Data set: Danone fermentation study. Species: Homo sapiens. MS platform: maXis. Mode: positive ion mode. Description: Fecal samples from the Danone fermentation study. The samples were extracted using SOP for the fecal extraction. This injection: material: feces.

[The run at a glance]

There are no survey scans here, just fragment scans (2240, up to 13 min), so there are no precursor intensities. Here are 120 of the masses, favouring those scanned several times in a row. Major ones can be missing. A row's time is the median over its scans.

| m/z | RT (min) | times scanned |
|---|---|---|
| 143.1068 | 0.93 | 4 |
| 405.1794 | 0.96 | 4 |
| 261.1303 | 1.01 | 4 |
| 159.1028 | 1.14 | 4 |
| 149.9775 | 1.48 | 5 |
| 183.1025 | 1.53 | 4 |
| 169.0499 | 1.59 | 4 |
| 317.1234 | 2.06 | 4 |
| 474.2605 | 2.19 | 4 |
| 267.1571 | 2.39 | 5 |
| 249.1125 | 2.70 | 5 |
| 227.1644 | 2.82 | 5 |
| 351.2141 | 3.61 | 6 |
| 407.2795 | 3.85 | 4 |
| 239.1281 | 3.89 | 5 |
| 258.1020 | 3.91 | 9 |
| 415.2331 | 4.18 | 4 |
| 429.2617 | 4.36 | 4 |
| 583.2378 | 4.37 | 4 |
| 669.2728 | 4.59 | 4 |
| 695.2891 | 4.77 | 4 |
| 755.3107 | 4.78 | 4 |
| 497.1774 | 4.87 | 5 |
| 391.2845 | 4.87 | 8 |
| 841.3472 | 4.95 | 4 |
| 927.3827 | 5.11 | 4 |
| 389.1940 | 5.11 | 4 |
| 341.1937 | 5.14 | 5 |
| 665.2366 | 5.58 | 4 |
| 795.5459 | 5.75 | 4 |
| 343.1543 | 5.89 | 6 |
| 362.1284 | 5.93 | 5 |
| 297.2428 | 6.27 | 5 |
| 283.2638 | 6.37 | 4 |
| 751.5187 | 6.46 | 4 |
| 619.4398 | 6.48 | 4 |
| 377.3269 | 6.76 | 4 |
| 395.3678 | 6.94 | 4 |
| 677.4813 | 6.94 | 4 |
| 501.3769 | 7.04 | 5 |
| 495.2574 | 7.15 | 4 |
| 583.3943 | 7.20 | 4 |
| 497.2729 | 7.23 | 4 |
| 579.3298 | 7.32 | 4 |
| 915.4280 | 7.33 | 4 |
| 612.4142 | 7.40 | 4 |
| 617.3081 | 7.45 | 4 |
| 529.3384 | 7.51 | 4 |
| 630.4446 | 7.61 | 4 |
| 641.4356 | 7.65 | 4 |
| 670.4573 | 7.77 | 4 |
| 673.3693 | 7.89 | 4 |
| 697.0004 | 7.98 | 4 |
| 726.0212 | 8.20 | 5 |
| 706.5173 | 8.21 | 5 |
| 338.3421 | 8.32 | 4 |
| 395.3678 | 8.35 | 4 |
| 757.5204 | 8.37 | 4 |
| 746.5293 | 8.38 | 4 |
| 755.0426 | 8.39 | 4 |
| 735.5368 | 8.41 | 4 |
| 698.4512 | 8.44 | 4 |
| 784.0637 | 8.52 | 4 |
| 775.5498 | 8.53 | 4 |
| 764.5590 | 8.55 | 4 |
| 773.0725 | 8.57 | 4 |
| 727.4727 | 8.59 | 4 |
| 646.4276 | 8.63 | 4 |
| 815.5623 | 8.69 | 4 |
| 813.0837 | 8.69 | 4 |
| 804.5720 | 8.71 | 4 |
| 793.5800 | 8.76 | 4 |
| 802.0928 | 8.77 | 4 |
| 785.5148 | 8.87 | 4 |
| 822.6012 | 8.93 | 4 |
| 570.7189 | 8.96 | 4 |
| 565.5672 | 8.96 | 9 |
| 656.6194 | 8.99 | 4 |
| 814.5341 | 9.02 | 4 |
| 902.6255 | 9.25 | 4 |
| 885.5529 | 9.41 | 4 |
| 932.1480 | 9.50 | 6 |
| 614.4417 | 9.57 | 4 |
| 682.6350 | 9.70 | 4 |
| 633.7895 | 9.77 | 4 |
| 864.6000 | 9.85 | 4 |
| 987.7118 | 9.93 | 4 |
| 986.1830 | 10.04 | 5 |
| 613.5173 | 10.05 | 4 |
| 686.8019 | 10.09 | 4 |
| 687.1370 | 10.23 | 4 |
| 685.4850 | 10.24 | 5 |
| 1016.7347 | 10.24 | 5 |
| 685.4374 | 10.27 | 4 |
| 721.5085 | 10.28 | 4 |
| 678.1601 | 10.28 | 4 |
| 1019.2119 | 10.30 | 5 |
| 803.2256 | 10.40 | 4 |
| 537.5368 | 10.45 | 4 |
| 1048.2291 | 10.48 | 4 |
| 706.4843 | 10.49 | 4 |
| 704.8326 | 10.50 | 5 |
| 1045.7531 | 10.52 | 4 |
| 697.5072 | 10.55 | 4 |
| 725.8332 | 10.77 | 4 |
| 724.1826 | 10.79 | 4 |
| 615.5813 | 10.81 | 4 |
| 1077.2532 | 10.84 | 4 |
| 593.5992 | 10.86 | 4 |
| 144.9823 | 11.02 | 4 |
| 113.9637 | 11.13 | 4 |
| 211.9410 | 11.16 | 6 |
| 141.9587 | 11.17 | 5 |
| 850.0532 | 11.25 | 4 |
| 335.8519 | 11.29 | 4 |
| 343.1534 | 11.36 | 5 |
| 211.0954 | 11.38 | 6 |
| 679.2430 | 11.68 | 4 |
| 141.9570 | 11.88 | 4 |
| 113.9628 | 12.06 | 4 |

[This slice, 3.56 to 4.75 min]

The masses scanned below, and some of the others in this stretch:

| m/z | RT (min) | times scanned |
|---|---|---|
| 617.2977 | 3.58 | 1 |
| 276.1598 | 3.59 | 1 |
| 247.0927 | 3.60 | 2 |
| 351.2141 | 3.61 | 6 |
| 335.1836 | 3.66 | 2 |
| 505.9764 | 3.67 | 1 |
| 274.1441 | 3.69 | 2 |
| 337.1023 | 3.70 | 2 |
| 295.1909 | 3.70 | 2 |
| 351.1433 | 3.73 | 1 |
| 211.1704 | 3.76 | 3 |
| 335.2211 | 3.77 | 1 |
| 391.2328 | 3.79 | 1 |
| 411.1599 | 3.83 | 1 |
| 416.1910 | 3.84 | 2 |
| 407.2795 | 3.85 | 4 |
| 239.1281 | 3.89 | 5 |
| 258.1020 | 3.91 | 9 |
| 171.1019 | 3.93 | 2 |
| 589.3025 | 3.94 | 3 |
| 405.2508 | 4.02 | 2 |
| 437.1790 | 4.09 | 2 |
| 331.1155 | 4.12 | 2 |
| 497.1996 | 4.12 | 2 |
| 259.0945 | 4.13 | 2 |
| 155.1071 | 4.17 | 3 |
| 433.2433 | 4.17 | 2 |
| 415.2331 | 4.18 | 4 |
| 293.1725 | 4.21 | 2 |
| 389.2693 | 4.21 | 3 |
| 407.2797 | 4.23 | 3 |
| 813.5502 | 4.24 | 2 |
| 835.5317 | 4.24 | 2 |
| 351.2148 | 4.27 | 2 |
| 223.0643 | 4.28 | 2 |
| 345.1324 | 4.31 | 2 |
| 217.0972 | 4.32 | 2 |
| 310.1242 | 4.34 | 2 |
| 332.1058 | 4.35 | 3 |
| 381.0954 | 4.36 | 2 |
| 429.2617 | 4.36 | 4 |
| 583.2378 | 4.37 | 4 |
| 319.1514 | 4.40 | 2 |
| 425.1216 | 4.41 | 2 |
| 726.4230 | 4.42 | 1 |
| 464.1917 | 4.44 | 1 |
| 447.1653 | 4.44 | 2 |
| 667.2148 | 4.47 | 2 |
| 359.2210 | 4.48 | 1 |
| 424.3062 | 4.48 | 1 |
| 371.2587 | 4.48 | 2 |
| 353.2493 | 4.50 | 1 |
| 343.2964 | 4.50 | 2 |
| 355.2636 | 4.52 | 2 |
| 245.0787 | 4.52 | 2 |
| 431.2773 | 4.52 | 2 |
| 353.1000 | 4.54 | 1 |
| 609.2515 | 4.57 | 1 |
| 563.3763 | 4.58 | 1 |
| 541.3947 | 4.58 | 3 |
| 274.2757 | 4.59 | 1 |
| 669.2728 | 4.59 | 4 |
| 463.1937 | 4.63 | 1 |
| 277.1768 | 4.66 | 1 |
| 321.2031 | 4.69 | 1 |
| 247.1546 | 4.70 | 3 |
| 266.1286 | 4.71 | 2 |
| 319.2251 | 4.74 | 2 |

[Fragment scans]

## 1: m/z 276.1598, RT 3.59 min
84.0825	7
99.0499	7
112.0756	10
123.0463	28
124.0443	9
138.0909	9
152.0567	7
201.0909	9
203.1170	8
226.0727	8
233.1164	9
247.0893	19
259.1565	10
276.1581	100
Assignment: C16H22NO3+; most likely C16H21NO3 as [M+H]+. No structure assigned.

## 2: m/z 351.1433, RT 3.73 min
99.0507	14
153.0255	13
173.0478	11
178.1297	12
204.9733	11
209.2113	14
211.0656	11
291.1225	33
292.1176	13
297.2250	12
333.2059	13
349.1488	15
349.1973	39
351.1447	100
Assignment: Precursor loses C2H4O2 to 291.1225.

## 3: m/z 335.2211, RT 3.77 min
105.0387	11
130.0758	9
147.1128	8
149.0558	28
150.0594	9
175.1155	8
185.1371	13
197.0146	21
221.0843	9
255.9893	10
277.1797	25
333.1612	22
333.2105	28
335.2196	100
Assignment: Low-mass fragments fit 147.1128 C6H15N2O2+.

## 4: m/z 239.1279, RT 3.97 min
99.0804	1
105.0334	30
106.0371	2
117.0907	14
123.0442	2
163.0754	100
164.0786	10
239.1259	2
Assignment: C13H19O4+; most likely C13H18O4 as [M+H]+. No structure assigned.
Annotated peaks: 239.1259 C13H19O4+ precursor | 163.0754 C10H11O2+ loss of C3H8O2 | 117.0907 C6H13O2+ | 105.0334 C7H5O+

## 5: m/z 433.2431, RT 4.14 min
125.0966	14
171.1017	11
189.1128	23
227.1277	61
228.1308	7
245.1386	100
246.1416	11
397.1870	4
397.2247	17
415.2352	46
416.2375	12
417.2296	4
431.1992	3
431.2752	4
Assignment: Tentative composition C21H37O9+.
Annotated peaks: 415.2352 C21H35O8+ loss of H2O | 397.2247 C21H33O7+ loss of 2 H2O | 245.1386 C12H21O5+ | 227.1277 C12H19O4+ | 189.1128 C9H17O4+ | 171.1017 C9H15O3+ | 125.0966 C8H13O+

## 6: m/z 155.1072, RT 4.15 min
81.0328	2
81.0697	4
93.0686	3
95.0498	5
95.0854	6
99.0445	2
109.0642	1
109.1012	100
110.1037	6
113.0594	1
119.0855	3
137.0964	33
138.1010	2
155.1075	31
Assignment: C9H15O2+; most likely C9H14O2 as [M+H]+. No structure assigned.
Annotated peaks: 155.1075 C9H15O2+ precursor | 137.0964 C9H13O+ loss of H2O | 109.1012 C8H13+ loss of CH2O2 | 95.0854 C7H11+ loss of C2H4O2 | 95.0498 C6H7O+ loss of C3H8O
Possible structures for C9H14O2 [M+H]+ (probability): 2-nonen-4-olide, CCCCCC1C=CC(=O)O1: 0.43 | 2-butan-2-yl-2,3-dihydropyran-6-one, CCC(C)C1CC=CC(=O)O1: 0.05 | 2-butyl-3-methyl-2H-furan-5-one, CCCCC1OC(=O)C=C1C: 0.03 | other: 0.49

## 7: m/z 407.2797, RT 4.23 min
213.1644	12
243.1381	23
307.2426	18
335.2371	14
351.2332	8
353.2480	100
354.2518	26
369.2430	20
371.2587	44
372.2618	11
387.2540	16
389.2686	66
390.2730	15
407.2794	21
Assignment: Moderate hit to 3-alpha-7-beta-12-keto, CC(CCC(=O)O)C1CCC2C3C(O)CC4CC(O)CCC4(C)C3CC(=O)C12C; C24H38O5 as [M+H]+. The formula is firmer than the structure. Alternative with the same formula: 7-Ketodeoxycholic acid (CC(CCC(=O)O)C1CCC2C3C(=O)CC4CC(O)CCC4(C)C3CC(O)C12C).
Annotated peaks: 407.2794 C24H39O5+ precursor | 389.2686 C24H37O4+ loss of H2O | 371.2587 C24H35O3+ loss of 2 H2O | 353.2480 C24H33O2+ loss of 3 H2O | 335.2371 C24H31O+ | 307.2426 C23H31+ | 213.1644 C16H21+

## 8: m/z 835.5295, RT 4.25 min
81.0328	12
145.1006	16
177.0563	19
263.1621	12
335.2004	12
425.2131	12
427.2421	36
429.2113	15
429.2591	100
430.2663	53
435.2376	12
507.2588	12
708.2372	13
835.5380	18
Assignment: Elutes with scan 7, and the two masses fit one molecule, C24H38O5, as [M+H]+ there and [2M+Na]+ here. So this ion is probably C48H76NaO10+.
Annotated peaks: 835.5380 C48H76NaO10+ precursor | 430.2663 C33H34+• | 263.1621 C14H24NaO3+ | 145.1006 C11H13+ | 81.0328 C5H5O+

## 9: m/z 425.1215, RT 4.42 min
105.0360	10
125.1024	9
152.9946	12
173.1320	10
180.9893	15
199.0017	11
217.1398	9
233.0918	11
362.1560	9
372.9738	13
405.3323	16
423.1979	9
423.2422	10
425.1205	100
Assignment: Tentative composition C21H22NaO8+. This scan alone may not settle the call.

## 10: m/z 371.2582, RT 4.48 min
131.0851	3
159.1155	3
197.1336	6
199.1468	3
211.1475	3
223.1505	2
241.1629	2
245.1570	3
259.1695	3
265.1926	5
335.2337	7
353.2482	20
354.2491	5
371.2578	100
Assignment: The ion is C24H35O3+.

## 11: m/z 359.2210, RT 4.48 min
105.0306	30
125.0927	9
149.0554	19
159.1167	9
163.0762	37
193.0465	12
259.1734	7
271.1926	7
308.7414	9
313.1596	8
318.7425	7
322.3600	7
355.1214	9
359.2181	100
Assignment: Low-mass fragments fit 159.1167 C12H15+.

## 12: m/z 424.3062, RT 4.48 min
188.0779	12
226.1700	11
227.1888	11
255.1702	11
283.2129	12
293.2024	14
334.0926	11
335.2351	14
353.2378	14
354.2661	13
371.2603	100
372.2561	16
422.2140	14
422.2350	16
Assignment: Tentative composition C24H42NO5+.

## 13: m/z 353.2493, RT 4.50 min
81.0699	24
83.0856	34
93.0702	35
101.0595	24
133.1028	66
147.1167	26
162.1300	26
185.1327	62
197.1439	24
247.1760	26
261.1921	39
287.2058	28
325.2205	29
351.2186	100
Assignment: Tentative composition C24H33O2+. This scan alone may not settle the call.

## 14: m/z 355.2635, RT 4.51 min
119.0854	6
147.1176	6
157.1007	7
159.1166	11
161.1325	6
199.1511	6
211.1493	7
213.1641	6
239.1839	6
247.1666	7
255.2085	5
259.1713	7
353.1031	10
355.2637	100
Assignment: Tentative composition C24H35O2+. This scan alone may not settle the call.
Annotated peaks: 355.2637 C24H35O2+ precursor | 213.1641 C16H21+ | 211.1493 C16H19+ | 161.1325 C12H17+ | 159.1166 C12H15+ | 157.1007 C12H13+ | 147.1176 C11H15+ | 119.0854 C9H11+

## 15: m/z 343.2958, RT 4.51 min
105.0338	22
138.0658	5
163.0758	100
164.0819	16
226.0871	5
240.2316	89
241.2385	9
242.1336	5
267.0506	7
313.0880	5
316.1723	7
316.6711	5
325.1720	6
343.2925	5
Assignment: Tentative composition C19H39N2O3+. This scan alone may not settle the call.
Annotated peaks: 343.2925 C19H39N2O3+ precursor | 240.2316 C15H30NO+ | 163.0758 C10H11O2+ | 105.0338 C7H5O+

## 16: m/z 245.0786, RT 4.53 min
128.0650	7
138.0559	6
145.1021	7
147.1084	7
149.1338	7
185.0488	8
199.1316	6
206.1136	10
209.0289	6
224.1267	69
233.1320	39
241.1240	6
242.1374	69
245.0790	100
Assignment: Tentative composition C12H14NaO4+. This scan alone may not settle the call. Some main peaks are unassigned, so the spectrum may be mixed.

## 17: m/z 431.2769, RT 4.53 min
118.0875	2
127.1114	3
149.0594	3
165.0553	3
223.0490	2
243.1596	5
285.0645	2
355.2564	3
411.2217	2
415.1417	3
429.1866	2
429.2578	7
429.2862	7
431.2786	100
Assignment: The ion is C24H40NaO5+. This scan alone may not settle the call.

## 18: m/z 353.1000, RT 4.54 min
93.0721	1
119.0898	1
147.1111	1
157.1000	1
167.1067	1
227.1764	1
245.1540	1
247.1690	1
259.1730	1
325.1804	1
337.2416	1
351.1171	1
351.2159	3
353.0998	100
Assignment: Tentative composition C18H18NaO6+. This scan alone may not settle the call.

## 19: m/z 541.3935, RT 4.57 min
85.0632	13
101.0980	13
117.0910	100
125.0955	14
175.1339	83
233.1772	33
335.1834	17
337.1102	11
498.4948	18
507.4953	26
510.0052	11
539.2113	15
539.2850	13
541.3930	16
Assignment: [M+H]+ of C27H56O10, probably PPG (9), CC(O)COC(C)COC(C)COC(C)COC(C)COC(C)COC(C)COC(C)COC(C)CO.
Annotated peaks: 541.3930 C27H57O10+ precursor | 175.1339 C9H19O3+ | 125.0955 C8H13O+ | 117.0910 C6H13O2+
Possible structures for C27H56O10 [M+H]+ (probability): PPG (9), CC(O)COC(C)COC(C)COC(C)COC(C)COC(C)COC(C)COC(C)COC(C)CO: 0.83 | other: 0.17

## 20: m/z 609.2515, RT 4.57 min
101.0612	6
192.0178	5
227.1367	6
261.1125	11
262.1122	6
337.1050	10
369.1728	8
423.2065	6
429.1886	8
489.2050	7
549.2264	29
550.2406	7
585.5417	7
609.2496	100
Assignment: Tentative composition C28H42NaO13+. This scan alone may not settle the call.

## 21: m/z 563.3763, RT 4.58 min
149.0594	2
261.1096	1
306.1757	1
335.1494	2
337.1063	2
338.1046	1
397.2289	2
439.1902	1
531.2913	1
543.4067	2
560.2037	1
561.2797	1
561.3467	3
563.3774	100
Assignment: Appears at about the same time as scan 19, and together they fit one molecule, C27H56O10, as [M+H]+ there and [M+Na]+ here. So this ion is probably C27H56NaO10+.

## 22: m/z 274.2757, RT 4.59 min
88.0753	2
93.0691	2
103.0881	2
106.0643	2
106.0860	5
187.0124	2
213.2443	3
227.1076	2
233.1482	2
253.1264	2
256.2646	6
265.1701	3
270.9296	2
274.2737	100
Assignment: Tentative composition C16H36NO2+. This scan alone may not settle the call.

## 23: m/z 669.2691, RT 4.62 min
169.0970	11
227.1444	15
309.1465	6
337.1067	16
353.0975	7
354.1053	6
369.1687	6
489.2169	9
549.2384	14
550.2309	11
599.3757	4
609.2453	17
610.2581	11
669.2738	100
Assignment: Tentative composition C30H46NaO15+. This scan alone may not settle the call.
Annotated peaks: 669.2738 C30H46NaO15+ precursor | 610.2581 C28H43NaO13+• | 489.2169 C19H37O14+ | 369.1687 C20H26NaO5+ | 354.1053 C27H14O+• | 309.1465 C18H22NaO3+ | 227.1444 C16H19O+

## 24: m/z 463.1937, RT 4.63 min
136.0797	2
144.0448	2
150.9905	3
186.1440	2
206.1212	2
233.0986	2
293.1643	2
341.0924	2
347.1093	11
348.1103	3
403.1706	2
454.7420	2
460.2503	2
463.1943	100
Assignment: Unknown.

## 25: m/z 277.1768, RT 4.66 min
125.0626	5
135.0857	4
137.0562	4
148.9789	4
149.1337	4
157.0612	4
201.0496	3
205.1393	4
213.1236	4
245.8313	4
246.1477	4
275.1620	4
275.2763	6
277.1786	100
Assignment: Tentative composition C15H26NaO3+. This scan alone may not settle the call.

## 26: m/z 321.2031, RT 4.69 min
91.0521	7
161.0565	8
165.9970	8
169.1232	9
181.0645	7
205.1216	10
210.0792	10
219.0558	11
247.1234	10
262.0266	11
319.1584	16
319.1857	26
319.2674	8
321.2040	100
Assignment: Low-mass fragments fit 169.1232 C10H17O2+.

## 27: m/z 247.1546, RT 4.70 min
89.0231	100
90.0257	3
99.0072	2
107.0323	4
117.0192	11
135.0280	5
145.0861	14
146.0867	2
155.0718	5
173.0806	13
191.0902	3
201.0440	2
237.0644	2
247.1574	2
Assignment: [M+H]+ of C12H22O5, probably dibutyl (s)-malate, CCCCOC(=O)CC(O)C(=O)OCCCC.
Annotated peaks: 173.0806 C8H13O4+ loss of C4H10O | 145.0861 C7H13O3+ | 135.0280 C4H7O5+ | 117.0192 C4H5O4+ | 89.0231 C3H5O3+
Possible structures for C12H22O5 [M+H]+ (probability): dibutyl (s)-malate, CCCCOC(=O)CC(O)C(=O)OCCCC: 0.75 | other: 0.25

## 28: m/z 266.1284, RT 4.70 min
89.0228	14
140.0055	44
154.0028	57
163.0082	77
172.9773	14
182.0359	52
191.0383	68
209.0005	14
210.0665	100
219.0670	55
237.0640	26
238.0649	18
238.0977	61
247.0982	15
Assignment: Precursor loses C2H4 to 238.0977, C4H8 to 210.0665.

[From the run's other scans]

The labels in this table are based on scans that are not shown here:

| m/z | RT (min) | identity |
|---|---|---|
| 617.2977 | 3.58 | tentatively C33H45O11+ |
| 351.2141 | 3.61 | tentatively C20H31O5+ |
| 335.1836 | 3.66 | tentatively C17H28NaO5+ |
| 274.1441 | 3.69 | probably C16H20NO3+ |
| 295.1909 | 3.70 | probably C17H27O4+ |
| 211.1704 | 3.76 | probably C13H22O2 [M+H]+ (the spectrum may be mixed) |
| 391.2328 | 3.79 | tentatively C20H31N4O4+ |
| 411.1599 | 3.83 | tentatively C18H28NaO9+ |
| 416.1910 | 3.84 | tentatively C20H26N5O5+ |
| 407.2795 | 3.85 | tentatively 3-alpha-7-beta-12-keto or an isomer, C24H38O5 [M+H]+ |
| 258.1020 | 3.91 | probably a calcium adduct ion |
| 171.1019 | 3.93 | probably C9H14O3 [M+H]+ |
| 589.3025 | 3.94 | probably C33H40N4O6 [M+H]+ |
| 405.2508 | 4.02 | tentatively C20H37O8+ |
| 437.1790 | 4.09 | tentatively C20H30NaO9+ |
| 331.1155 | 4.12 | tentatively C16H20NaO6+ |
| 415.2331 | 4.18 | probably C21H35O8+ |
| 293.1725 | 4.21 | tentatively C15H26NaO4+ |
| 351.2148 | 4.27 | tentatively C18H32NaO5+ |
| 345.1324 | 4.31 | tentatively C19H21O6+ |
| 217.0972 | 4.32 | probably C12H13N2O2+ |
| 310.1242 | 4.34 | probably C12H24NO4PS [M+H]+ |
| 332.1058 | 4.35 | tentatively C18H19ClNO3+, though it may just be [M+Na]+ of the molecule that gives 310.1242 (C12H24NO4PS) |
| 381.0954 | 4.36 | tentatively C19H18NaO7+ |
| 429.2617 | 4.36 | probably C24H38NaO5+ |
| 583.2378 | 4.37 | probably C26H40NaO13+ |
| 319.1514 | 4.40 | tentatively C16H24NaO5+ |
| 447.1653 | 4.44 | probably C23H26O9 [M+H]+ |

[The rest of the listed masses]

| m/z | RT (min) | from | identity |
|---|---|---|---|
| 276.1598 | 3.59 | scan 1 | probably C16H21NO3 [M+H]+ |
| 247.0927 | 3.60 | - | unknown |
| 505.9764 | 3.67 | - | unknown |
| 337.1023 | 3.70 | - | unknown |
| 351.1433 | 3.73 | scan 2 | unknown |
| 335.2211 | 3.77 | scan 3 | unknown |
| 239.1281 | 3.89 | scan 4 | probably C13H18O4 [M+H]+ |
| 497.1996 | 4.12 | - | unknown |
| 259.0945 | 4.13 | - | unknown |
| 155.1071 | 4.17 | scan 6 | probably C9H14O2 [M+H]+ |
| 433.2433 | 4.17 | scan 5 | tentatively C21H37O9+ |
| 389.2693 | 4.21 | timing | probably [M+H-H2O]+ of the molecule that gives 407.2797 (tentatively 3-alpha-7-beta-12-keto or an isomer) |
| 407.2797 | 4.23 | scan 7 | tentatively 3-alpha-7-beta-12-keto or an isomer, C24H38O5 [M+H]+ |
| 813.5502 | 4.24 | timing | probably [2M+H]+ of the molecule that gives 407.2797 (tentatively 3-alpha-7-beta-12-keto or an isomer) |
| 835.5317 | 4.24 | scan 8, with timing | probably [2M+Na]+ of the molecule that gives 407.2797 (tentatively 3-alpha-7-beta-12-keto or an isomer) |
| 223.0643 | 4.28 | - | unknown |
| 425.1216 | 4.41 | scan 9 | tentatively C21H22NaO8+ |
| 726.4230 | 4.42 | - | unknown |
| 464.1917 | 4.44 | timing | probably [M+NH4]+ of the molecule that gives 447.1653 (C23H26O9) |
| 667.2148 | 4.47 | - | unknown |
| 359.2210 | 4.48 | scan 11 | unknown |
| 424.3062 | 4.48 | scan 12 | tentatively C24H42NO5+ |
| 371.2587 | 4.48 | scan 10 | probably C24H35O3+ |
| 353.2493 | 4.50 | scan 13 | tentatively C24H33O2+ |
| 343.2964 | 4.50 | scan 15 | tentatively C19H39N2O3+ |
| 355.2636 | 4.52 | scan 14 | tentatively C24H35O2+ |
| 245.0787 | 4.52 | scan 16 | tentatively C12H14NaO4+ (the spectrum may be mixed) |
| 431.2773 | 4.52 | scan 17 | probably C24H40NaO5+ |
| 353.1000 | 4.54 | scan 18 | tentatively C18H18NaO6+ |
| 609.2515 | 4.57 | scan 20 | tentatively C28H42NaO13+ |
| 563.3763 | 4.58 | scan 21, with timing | probably [M+Na]+ of the molecule that gives 541.3947 (likely PPG (9)), usually a lab contaminant |
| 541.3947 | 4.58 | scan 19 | likely PPG (9), C27H56O10 [M+H]+, usually a lab contaminant |
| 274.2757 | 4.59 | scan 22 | tentatively C16H36NO2+ |
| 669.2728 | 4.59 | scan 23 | tentatively C30H46NaO15+ |
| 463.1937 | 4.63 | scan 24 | unknown |
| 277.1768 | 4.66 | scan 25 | tentatively C15H26NaO3+ |
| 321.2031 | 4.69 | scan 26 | unknown |
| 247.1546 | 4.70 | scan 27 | likely dibutyl (s)-malate, C12H22O5 [M+H]+, usually a lab contaminant |
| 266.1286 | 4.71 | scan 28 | unknown |
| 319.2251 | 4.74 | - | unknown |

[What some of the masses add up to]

- At 4.23 min, 4 masses probably come from one molecule, tentatively 3-alpha-7-beta-12-keto or an isomer (C24H38O5): 407.2797 [M+H]+, 389.2693 [M+H-H2O]+, 813.5502 [2M+H]+ and 835.5317 [2M+Na]+.
- At 4.44 min, 2 masses probably come from one molecule, C23H26O9: 447.1653 [M+H]+ and 464.1917 [M+NH4]+.
- At 4.58 min, 2 masses probably come from one molecule, likely PPG (9) (C27H56O10), usually a lab contaminant: 541.3947 [M+H]+ and 563.3763 [M+Na]+.